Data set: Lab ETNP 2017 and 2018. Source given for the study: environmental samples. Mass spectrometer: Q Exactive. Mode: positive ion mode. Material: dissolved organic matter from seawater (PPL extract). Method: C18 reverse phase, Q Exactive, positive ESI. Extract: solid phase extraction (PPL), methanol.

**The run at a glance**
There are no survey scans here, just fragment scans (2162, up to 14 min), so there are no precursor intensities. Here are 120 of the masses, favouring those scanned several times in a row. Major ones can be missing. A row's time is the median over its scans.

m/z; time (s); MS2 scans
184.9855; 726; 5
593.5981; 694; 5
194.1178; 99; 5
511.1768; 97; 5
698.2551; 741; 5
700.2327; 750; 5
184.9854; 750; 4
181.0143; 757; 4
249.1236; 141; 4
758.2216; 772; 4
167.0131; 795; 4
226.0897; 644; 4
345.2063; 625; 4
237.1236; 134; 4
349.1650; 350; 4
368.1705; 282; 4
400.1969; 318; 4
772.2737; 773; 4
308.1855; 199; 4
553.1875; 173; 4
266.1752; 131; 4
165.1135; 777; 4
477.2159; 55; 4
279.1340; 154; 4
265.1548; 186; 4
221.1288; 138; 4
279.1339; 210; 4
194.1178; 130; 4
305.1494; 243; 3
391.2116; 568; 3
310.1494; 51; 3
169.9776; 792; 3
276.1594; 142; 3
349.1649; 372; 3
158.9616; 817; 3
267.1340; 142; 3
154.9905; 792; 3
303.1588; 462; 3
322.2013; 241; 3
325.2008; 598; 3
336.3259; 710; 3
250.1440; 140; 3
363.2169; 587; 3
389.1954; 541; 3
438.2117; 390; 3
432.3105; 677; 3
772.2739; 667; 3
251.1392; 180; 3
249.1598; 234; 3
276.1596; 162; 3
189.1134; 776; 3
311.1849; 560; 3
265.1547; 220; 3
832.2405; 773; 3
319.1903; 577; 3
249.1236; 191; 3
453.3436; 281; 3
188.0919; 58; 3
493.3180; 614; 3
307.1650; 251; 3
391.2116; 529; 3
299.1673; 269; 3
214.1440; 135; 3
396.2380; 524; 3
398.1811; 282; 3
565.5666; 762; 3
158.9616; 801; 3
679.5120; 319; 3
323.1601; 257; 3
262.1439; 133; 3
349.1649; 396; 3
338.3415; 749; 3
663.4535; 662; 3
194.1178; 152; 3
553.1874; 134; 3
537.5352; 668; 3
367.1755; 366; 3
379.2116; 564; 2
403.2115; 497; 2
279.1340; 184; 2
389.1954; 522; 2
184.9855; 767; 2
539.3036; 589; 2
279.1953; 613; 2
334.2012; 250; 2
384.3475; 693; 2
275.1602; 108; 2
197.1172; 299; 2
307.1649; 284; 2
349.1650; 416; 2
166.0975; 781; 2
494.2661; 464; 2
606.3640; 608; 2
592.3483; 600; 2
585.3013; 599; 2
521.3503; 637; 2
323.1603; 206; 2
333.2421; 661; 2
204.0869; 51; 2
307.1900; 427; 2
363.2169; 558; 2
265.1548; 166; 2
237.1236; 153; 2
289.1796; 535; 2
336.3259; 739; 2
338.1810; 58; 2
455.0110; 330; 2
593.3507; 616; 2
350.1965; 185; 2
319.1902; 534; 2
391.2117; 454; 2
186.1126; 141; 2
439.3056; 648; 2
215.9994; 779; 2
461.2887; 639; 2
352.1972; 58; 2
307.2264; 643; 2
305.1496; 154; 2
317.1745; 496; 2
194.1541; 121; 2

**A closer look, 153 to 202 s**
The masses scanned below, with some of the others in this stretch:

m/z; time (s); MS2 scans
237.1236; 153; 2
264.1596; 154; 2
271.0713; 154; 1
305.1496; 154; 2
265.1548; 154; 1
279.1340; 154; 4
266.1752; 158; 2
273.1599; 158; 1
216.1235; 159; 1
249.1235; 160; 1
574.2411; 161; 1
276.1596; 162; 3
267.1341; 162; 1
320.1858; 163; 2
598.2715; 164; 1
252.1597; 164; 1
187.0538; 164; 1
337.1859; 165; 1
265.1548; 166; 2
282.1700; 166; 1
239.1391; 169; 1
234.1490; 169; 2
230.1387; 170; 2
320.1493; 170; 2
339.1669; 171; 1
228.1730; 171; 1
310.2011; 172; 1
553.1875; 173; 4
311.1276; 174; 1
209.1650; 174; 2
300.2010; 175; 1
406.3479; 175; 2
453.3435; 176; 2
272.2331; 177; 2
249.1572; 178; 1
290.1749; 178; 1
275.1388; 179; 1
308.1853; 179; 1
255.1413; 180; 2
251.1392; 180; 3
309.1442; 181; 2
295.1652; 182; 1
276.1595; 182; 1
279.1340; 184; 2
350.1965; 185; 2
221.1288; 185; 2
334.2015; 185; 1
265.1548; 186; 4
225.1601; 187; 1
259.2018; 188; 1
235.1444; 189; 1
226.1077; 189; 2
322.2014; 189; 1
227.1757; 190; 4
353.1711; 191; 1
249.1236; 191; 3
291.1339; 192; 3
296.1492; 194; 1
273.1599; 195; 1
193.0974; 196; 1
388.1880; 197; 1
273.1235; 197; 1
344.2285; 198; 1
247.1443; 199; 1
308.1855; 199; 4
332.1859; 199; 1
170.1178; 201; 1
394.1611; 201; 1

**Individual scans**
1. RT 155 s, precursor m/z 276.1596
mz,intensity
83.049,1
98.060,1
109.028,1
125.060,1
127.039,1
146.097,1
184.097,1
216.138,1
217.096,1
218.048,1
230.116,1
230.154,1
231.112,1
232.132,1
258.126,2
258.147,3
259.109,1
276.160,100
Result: Composition C16H22NO3+; not identified further. Estimated probability 0.93.
Possible structures for C16H21NO3 [M+H]+ (probability): Annotine, CC12CC34C5CCCN3CC=CC4(O)C1CC5OC2=O (0.32); ethyl 4-oxo-1-(2-phenylethyl)piperidine-3-carboxylate, CCOC(=O)C1CN(CCc2ccccc2)CCC1=O (0.03); other (0.65)
Fragment ions: 83.049 C5H7O+ (loss of C11H15NO2); 98.060 C5H8NO+ (loss of C11H14O2); 109.028 C6H5O2+ (loss of C10H17NO); 125.060 C7H9O2+ (loss of C9H13NO); 127.039 C6H7O3+ (loss of C10H15N); 146.097 C10H12N+ (loss of C6H10O3); 184.097 C9H14NO3+ (loss of C7H8); 216.138 C14H18NO+ (loss of C2H4O2); 230.116 C14H16NO2+ (loss of C2H6O); 230.154 C15H20NO+ (loss of CH2O2); 232.132 C14H18NO2+ (loss of C2H4O); 258.126 C16H18O3+•; 276.160 C16H22NO3+ (precursor)

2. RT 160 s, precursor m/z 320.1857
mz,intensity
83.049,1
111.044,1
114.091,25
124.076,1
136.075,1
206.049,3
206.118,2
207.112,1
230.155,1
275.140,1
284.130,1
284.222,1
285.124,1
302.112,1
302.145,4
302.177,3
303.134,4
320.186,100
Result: Composition C18H26NO4+; not identified further. This scan alone may not settle the call. Estimated probability 0.97.
Fragment ions: 114.091 C6H12NO+; 124.076 C7H10NO+ (loss of C11H16O3); 206.118 C12H16NO2+ (loss of C6H10O2); 320.186 C18H26NO4+ (precursor)

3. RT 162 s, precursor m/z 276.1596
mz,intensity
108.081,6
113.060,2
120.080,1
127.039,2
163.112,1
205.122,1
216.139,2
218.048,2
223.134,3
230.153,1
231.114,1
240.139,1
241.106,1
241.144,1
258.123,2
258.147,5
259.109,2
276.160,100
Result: Composition C16H22NO3+; not identified further. Estimated probability 1.00.
Possible structures for C16H21NO3 [M+H]+ (probability): Annotine, CC12CC34C5CCCN3CC=CC4(O)C1CC5OC2=O (0.12); O=C1CC2=C(CCCN3CCC4=CCC(O)CC423)CO1 (0.06); Annotinine, CC1CC23C4CCCN2CC2OC2C13C1CC4OC1=O (0.04); other (0.78)
Fragment ions: 108.081 C7H10N+ (loss of C9H12O3); 113.060 C6H9O2+ (loss of C10H13NO); 120.080 C8H10N+ (loss of C8H12O3); 127.039 C6H7O3+ (loss of C10H15N); 163.112 C11H15O+ (loss of C5H7NO2); 205.122 C13H17O2+ (loss of C3H5NO); 216.139 C14H18NO+ (loss of C2H4O2); 230.153 C15H20NO+ (loss of CH2O2); 240.139 C16H18NO+ (loss of 2 H2O); 276.160 C16H22NO3+ (precursor)

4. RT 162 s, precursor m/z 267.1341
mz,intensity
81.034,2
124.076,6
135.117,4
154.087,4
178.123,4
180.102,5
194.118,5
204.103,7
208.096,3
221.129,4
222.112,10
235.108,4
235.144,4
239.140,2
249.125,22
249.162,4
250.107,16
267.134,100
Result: Composition C13H19N2O4+; not identified further. Estimated probability 0.99.
Fragment ions: 81.034 C5H5O+ (loss of C8H14N2O3); 124.076 C7H10NO+ (loss of C6H9NO3); 135.117 C10H15+ (loss of C3H4N2O4); 154.087 C8H12NO2+ (loss of C5H7NO2); 178.123 C11H16NO+ (loss of C2H3NO3); 180.102 C10H14NO2+ (loss of C3H5NO2); 194.118 C11H16NO2+ (loss of C2H3NO2); 208.096 C11H14NO3+ (loss of C2H5NO); 221.129 C12H17N2O2+ (loss of CH2O2); 222.112 C12H16NO3+ (loss of CH3NO); 235.108 C12H15N2O3+ (loss of CH4O); 239.140 C12H19N2O3+ (loss of CO); 250.107 C13H16NO4+ (loss of NH3); 267.134 C13H19N2O4+ (precursor)

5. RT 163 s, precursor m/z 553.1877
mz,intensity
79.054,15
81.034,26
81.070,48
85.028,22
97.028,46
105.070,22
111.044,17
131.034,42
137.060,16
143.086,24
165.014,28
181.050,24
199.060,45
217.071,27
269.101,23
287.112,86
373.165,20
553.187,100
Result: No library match. Candidate ion formulas, none certain: C21H33N2O15+, score 0.78. The first would be C21H32N2O15 as [M+H]+. Assuming C21H33N2O15+: assigned product ions: 287.112 C13H19O7+, 269.101 C13H17O6+, 217.071 C9H13O6+, 199.060 C9H11O5+, 181.050 C9H9O4+, 165.014 C3H5N2O6+, 143.086 C11H11+, 137.060 C8H9O2+, 131.034 C5H7O4+, 111.044 C6H7O2+, 105.070 C8H9+, 97.028 C5H5O2+, 85.028 C4H5O2+, 81.070 C6H9+, 81.034 C5H5O+, 79.054 C6H7+.

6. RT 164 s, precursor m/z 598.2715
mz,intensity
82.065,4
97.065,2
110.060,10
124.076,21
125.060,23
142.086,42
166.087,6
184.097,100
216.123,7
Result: Ion formula probably C25H44NO15+. Estimated probability 0.54.
Fragment ions: 110.060 C6H8NO+; 124.076 C7H10NO+; 125.060 C7H9O2+; 142.086 C7H12NO2+; 166.087 C9H12NO2+; 184.097 C9H14NO3+; 216.123 C10H18NO4+

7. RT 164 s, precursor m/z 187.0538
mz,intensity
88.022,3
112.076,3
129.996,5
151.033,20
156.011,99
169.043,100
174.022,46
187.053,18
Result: C7H11N2O2S+; most likely C7H10N2O2S as [M+H]+. No structure assigned. Estimated probability 0.99. Likely class: Azoles.
Possible structures for C7H10N2O2S [M+H]+ (probability): 2-(1-hydroxyethyl)-N-methyl-1,3-thiazole-4-carboxamide, CNC(=O)c1csc(C(C)O)n1 (0.47); other (0.53)
Fragment ions: 129.996 C4H4NO2S+ (loss of C3H7N); 151.033 C7H7N2S+ (loss of 2 H2O); 156.011 C6H6NO2S+ (loss of CH5N); 169.043 C7H9N2OS+ (loss of H2O); 187.053 C7H11N2O2S+ (precursor)

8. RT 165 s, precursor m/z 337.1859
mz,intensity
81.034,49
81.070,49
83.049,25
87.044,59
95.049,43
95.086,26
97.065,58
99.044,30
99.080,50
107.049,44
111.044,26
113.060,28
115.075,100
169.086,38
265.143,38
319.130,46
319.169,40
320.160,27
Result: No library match. Candidate ion formulas, none certain: C15H29O8+, score 0.69; C16H25N4O4+, score 0.29. The first would be C15H28O8 as [M+H]+. Assuming C15H29O8+: fragment formulas: 265.143 C15H21O4+, 169.086 C9H13O3+, 115.075 C6H11O2+, 113.060 C6H9O2+, 111.044 C6H7O2+, 107.049 C7H7O+, 99.080 C6H11O+, 99.044 C5H7O2+, 97.065 C6H9O+, 95.086 C7H11+, 95.049 C6H7O+, 87.044 C4H7O2+, 83.049 C5H7O+, 81.070 C6H9+, 81.034 C5H5O+.

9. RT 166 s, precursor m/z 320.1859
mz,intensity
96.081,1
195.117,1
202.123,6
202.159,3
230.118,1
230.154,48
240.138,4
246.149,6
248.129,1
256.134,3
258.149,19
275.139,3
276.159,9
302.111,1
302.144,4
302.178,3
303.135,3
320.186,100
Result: Composition C18H26NO4+; not identified further. Estimated probability 0.99.
Fragment ions: 202.123 C13H16NO+ (loss of C5H10O3); 202.159 C14H20N+ (loss of C4H6O4); 230.154 C15H20NO+ (loss of C3H6O3); 240.138 C16H18NO+; 246.149 C15H20NO2+ (loss of C3H6O2); 256.134 C16H18NO2+; 258.149 C16H20NO2+ (loss of C2H6O2); 276.159 C16H22NO3+ (loss of C2H4O); 320.186 C18H26NO4+ (precursor)

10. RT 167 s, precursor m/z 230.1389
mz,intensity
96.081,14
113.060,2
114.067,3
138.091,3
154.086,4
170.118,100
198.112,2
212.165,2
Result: C11H20NO4+; most likely C11H19NO4 as [M+H]+. No structure assigned. Estimated probability 0.82.
Fragment ions: 96.081 C6H10N+ (loss of C5H10O4); 154.086 C8H12NO2+ (loss of C3H8O2); 170.118 C9H16NO2+ (loss of C2H4O2)

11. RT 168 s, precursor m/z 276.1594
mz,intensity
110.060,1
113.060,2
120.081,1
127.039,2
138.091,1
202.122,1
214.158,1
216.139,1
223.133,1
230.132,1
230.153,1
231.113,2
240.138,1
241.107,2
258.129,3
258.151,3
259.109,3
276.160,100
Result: Ion formula probably C16H22NO3+.

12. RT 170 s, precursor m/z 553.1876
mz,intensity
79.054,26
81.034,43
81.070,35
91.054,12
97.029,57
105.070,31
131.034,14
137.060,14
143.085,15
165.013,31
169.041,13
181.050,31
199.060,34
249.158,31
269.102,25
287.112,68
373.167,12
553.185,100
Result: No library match. Candidate ion formulas, none certain: C21H33N2O15+, score 0.63. Assuming C21H33N2O15+: fragments: 287.112 C13H19O7+, 269.102 C13H17O6+, 199.060 C9H11O5+, 181.050 C9H9O4+, 165.013 C3H5N2O6+, 143.085 C11H11+, 137.060 C8H9O2+, 131.034 C5H7O4+, 105.070 C8H9+, 97.029 C5H5O2+, 91.054 C7H7+, 81.070 C6H9+, 81.034 C5H5O+, 79.054 C6H7+.

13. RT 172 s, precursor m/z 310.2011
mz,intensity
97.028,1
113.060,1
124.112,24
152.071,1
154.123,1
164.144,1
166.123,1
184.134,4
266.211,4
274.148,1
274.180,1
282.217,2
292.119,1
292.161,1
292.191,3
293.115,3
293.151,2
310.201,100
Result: Ion formula probably C17H28NO4+. Estimated probability 0.79.
Fragment ions: 124.112 C8H14N+ (loss of C9H14O4); 184.134 C10H18NO2+ (loss of C7H10O2); 266.211 C16H28NO2+ (loss of CO2); 292.191 C17H26NO3+ (loss of H2O); 310.201 C17H28NO4+ (precursor)

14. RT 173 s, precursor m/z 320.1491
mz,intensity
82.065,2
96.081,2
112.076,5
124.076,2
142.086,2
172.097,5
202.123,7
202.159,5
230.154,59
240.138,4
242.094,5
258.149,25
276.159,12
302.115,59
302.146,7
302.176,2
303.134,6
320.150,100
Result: Ion formula probably C17H22NO5+. Estimated probability 0.88.
Fragment ions: 112.076 C6H10NO+; 172.097 C8H14NO3+ (loss of C9H8O2); 202.123 C13H16NO+ (loss of C4H6O4); 202.159 C14H20N+ (loss of C3H2O5); 230.154 C15H20NO+ (loss of C2H2O4); 240.138 C16H18NO+ (loss of CH4O4); 258.149 C16H20NO2+ (loss of CH2O3); 276.159 C16H22NO3+ (loss of CO2); 302.115 C17H18O5+•; 320.150 C17H22NO5+ (precursor)

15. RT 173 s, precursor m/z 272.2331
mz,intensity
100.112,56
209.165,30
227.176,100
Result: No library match. Candidate ion formulas, none certain: C14H30N3O2+, score 0.85. The first would be C14H29N3O2 as [M+H]+. Assuming C14H30N3O2+: fragments: 227.176 C12H23N2O2+, 209.165 C12H21N2O+, 100.112 C6H14N+. Precursor loses C2H7N to 227.176.

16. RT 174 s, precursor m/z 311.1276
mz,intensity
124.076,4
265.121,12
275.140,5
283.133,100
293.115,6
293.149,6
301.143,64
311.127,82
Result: Composition C19H19O4+; not identified further. Estimated probability 0.98.
Fragment ions: 283.133 C18H19O3+ (loss of CO); 311.127 C19H19O4+ (precursor)

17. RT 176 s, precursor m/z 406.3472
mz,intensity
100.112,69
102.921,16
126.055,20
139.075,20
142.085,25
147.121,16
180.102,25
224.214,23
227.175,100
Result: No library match. Formula: undetermined. By mass alone: 126.055 C6H8NO2+, 100.112 C6H14N+.

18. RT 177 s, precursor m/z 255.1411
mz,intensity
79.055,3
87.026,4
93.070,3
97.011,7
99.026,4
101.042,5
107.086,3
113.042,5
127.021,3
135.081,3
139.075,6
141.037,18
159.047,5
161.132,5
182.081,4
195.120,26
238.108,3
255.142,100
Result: Composition C14H23O2S+; not identified further. Estimated probability 0.99.
Fragment ions: 79.055 C6H7+ (loss of C8H16O2S); 87.026 C4H7S+ (loss of C10H16O2); 93.070 C7H9+ (loss of C7H14O2S); 97.011 C5H5S+ (loss of C9H18O2); 99.026 C5H7S+ (loss of C9H16O2); 101.042 C5H9S+ (loss of C9H14O2); 107.086 C8H11+ (loss of C6H12O2S); 113.042 C6H9S+ (loss of C8H14O2); 127.021 C6H7OS+ (loss of C8H16O); 139.075 C8H11O2+ (loss of C6H12S); 141.037 C7H9OS+ (loss of C7H14O); 159.047 C7H11O2S+ (loss of C7H12); 161.132 C12H17+ (loss of C2H6O2S); 195.120 C12H19S+ (loss of C2H4O2); 255.142 C14H23O2S+ (precursor)

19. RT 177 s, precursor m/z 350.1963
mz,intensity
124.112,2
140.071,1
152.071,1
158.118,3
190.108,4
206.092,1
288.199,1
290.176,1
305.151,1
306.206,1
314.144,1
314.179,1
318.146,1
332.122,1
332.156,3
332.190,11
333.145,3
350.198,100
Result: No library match. Formula: undetermined. By mass alone: 158.118 C8H16NO2+, 152.071 C8H10NO2+, 140.071 C7H10NO2+, 124.112 C8H14N+.

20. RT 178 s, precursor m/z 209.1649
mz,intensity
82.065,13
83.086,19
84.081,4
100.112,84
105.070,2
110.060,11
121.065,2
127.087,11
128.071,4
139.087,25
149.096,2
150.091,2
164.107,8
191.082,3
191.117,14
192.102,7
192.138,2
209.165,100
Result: Composition C12H21N2O+; not identified further. Estimated probability 0.96.
Fragment ions: 82.065 C5H8N+ (loss of C7H13NO); 83.086 C6H11+ (loss of C6H10N2O); 84.081 C5H10N+ (loss of C7H11NO); 100.112 C6H14N+ (loss of C6H7NO); 110.060 C6H8NO+ (loss of C6H13N); 127.087 C6H11N2O+ (loss of C6H10); 139.087 C7H11N2O+ (loss of C5H10); 164.107 C10H14NO+ (loss of C2H7N); 209.165 C12H21N2O+ (precursor)

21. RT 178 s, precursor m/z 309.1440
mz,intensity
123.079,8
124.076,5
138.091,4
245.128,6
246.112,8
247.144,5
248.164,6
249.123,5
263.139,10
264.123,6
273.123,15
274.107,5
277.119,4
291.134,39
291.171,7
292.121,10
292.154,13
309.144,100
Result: Ion formula probably C15H21N2O5+. Estimated probability 0.83.
Fragment ions: 124.076 C7H10NO+ (loss of C8H11NO4); 138.091 C8H12NO+ (loss of C7H9NO4); 245.128 C14H17N2O2+ (loss of CH2O2 + H2O); 246.112 C14H16NO3+ (loss of CH5NO2); 247.144 C14H19N2O2+ (loss of CH2O3); 249.123 C13H17N2O3+ (loss of C2H4O2); 263.139 C14H19N2O3+ (loss of CH2O2); 264.123 C14H18NO4+ (loss of CH3NO); 273.123 C15H17N2O3+ (loss of 2 H2O); 274.107 C15H16NO4+ (loss of H2O + NH3); 277.119 C14H17N2O4+ (loss of CH4O); 291.134 C15H19N2O4+ (loss of H2O); 309.144 C15H21N2O5+ (precursor)

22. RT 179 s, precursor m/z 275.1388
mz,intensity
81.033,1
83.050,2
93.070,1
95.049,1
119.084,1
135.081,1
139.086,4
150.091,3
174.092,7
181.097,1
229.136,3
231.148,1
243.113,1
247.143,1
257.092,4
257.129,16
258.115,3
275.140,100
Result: Composition C15H19N2O3+; not identified further. Estimated probability 0.91.
Fragment ions: 81.033 C5H5O+ (loss of C10H14N2O2); 83.050 C5H7O+ (loss of C10H12N2O2); 93.070 C7H9+ (loss of C8H10N2O3); 95.049 C6H7O+ (loss of C9H12N2O2); 139.086 C7H11N2O+ (loss of C8H8O2); 150.091 C9H12NO+ (loss of C6H7NO2); 174.092 C11H12NO+ (loss of C4H7NO2); 181.097 C9H13N2O2+ (loss of C6H6O); 231.148 C14H19N2O+ (loss of CO2); 243.113 C14H15N2O2+ (loss of CH4O); 257.129 C15H17N2O2+ (loss of H2O); 275.140 C15H19N2O3+ (precursor)

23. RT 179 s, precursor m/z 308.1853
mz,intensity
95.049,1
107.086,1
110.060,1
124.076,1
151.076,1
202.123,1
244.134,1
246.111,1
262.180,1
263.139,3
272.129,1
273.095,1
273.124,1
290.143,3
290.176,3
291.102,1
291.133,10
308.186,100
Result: Ion formula probably C17H26NO4+.

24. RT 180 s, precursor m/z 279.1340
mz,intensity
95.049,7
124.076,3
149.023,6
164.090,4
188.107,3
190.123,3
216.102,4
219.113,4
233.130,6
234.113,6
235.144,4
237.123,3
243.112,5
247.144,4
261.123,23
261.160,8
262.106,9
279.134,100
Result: Ion formula probably C14H19N2O4+. Estimated probability 0.90.
Fragment ions: 95.049 C6H7O+ (loss of C8H12N2O3); 124.076 C7H10NO+ (loss of C7H9NO3); 149.023 C8H5O3+ (loss of C6H14N2O); 188.107 C12H14NO+ (loss of C2H5NO3); 190.123 C12H16NO+ (loss of C2H3NO3); 216.102 C13H14NO2+ (loss of CH5NO2); 219.113 C12H15N2O2+ (loss of C2H4O2); 234.113 C13H16NO3+ (loss of CH3NO); 235.144 C13H19N2O2+ (loss of CO2); 237.123 C12H17N2O3+ (loss of C2H2O); 243.112 C14H15N2O2+ (loss of 2 H2O); 261.123 C14H17N2O3+ (loss of H2O); 279.134 C14H19N2O4+ (precursor)

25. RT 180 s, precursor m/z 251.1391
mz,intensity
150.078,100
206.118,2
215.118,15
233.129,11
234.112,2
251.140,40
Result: Ion formula probably C13H19N2O3+.

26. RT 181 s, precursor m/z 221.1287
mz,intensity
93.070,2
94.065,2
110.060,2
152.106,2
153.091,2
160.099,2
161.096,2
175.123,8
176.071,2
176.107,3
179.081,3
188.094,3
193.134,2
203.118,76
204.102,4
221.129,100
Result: C12H17N2O2+; most likely C12H16N2O2 as [M+H]+. No structure assigned. Estimated probability 0.78.
Fragment ions: 175.123 C11H15N2+ (loss of CH2O2); 203.118 C12H15N2O+ (loss of H2O); 204.102 C12H14NO2+ (loss of NH3); 221.129 C12H17N2O2+ (precursor)

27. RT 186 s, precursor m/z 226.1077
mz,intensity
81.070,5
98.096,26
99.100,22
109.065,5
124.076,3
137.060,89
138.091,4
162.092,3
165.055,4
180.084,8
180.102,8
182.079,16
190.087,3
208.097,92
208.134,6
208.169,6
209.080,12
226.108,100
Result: C11H16NO4+; most likely C11H15NO4 as [M+H]+. No structure assigned. Estimated probability 0.87.
Fragment ions: 81.070 C6H9+ (loss of C5H7NO4); 98.096 C6H12N+ (loss of C5H4O4); 109.065 C7H9O+ (loss of C4H7NO3); 137.060 C8H9O2+ (loss of C3H7NO2); 165.055 C9H9O3+ (loss of C2H7NO); 180.102 C10H14NO2+ (loss of CH2O2); 208.097 C11H14NO3+ (loss of H2O); 209.080 C11H13O4+ (loss of NH3); 226.108 C11H16NO4+ (precursor)

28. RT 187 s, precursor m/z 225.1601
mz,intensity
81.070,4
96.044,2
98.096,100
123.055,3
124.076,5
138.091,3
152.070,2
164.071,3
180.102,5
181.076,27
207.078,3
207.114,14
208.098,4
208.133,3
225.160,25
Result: Composition C12H21N2O2+; not identified further. Estimated probability 0.98.
Fragment ions: 98.096 C6H12N+ (loss of C6H9NO2); 124.076 C7H10NO+ (loss of C5H11NO); 180.102 C10H14NO2+ (loss of C2H7N); 225.160 C12H21N2O2+ (precursor)

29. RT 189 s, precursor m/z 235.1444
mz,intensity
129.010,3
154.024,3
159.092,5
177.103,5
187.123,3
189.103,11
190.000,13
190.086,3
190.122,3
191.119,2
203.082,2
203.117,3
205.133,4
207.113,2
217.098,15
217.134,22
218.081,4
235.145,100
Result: Composition C13H19N2O2+; not identified further. Estimated probability 0.98.
Fragment ions: 159.092 C10H11N2+ (loss of C3H8O2); 177.103 C10H13N2O+ (loss of C3H6O); 187.123 C12H15N2+ (loss of CH4O2); 189.103 C11H13N2O+ (loss of C2H6O); 190.086 C11H12NO2+ (loss of C2H7N); 190.122 C12H16NO+ (loss of CH3NO); 191.119 C11H15N2O+ (loss of C2H4O); 203.117 C12H15N2O+ (loss of CH4O); 205.133 C12H17N2O+ (loss of CH2O); 207.113 C11H15N2O2+ (loss of C2H4); 217.134 C13H17N2O+ (loss of H2O); 235.145 C13H19N2O2+ (precursor)

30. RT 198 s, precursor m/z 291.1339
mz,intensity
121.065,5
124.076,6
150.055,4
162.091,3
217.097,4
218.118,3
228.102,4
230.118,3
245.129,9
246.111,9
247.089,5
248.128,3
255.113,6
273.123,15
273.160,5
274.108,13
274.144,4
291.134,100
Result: Composition C15H19N2O4+; not identified further. Estimated probability 0.99.
Fragment ions: 121.065 C8H9O+ (loss of C7H10N2O3); 124.076 C7H10NO+ (loss of C8H9NO3); 150.055 C8H8NO2+ (loss of C7H11NO2); 162.091 C10H12NO+ (loss of C5H7NO3); 217.097 C12H13N2O2+ (loss of C3H6O2); 218.118 C13H16NO2+ (loss of C2H3NO2); 228.102 C14H14NO2+ (loss of CH5NO2); 230.118 C14H16NO2+ (loss of CH3NO2); 245.129 C14H17N2O2+ (loss of CH2O2); 246.111 C14H16NO3+ (loss of CH3NO); 248.128 C14H18NO3+ (loss of HNCO); 255.113 C15H15N2O2+ (loss of 2 H2O); 273.123 C15H17N2O3+ (loss of H2O); 274.108 C15H16NO4+ (loss of NH3); 291.134 C15H19N2O4+ (precursor)

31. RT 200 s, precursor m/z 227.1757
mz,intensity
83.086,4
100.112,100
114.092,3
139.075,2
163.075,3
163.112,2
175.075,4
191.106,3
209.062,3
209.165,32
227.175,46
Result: Composition C12H23N2O2+; not identified further. Estimated probability 1.00.
Fragment ions: 83.086 C6H11+ (loss of C6H12N2O2); 100.112 C6H14N+ (loss of C6H9NO2); 209.165 C12H21N2O+ (loss of H2O); 227.175 C12H23N2O2+ (precursor)

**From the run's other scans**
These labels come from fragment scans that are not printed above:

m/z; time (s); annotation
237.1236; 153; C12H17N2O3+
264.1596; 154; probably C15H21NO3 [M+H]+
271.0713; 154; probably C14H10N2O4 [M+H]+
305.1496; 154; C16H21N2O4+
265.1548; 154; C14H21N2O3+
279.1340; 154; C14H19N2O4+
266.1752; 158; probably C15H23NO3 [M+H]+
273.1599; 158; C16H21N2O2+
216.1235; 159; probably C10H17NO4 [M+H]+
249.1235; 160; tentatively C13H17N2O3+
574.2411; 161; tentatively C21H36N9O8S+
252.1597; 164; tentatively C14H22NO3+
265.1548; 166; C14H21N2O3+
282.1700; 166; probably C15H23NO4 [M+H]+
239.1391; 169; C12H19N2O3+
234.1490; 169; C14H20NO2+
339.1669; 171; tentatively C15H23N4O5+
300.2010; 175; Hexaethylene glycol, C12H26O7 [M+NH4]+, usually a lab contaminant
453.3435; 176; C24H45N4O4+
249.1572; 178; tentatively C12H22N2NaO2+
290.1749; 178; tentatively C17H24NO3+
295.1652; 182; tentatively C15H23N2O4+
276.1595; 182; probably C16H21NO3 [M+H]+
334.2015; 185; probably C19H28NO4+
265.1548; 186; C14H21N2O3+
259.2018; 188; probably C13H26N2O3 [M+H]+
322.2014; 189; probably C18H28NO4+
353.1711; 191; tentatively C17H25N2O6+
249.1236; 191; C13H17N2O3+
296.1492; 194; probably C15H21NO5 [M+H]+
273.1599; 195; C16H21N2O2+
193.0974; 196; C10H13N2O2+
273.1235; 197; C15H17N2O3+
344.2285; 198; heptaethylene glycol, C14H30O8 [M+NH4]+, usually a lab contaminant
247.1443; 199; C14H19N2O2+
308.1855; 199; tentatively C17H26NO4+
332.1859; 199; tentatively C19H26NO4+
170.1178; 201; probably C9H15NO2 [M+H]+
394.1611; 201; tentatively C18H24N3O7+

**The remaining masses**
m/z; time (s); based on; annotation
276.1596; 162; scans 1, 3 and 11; C16H22NO3+
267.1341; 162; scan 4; C13H19N2O4+
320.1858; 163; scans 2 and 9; probably C18H26NO4+
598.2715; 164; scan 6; tentatively C25H44NO15+
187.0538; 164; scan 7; probably C7H10N2O2S [M+H]+
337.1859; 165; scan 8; unassigned
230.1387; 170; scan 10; probably C11H19NO4 [M+H]+
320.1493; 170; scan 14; tentatively C17H22NO5+
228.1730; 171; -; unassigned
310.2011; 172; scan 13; tentatively C17H28NO4+
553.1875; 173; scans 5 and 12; unassigned
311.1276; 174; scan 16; C19H19O4+
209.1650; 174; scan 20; C12H21N2O+
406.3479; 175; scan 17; unassigned
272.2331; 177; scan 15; unassigned
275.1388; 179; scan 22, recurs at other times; C15H19N2O3+ (perhaps background, or a peak's tail)
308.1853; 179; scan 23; tentatively C17H26NO4+
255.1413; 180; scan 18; C14H23O2S+
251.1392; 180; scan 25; tentatively C13H19N2O3+
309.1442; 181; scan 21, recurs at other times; tentatively C15H21N2O5+ (perhaps background, or a peak's tail)
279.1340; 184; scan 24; tentatively C14H19N2O4+
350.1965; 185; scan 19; unassigned
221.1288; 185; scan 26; probably C12H16N2O2 [M+H]+
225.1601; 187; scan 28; C12H21N2O2+
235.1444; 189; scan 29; C13H19N2O2+
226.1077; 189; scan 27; probably C11H15NO4 [M+H]+
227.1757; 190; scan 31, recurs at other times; C12H23N2O2+ (perhaps background, or a peak's tail)
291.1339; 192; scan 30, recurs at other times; C15H19N2O4+ (perhaps background, or a peak's tail)
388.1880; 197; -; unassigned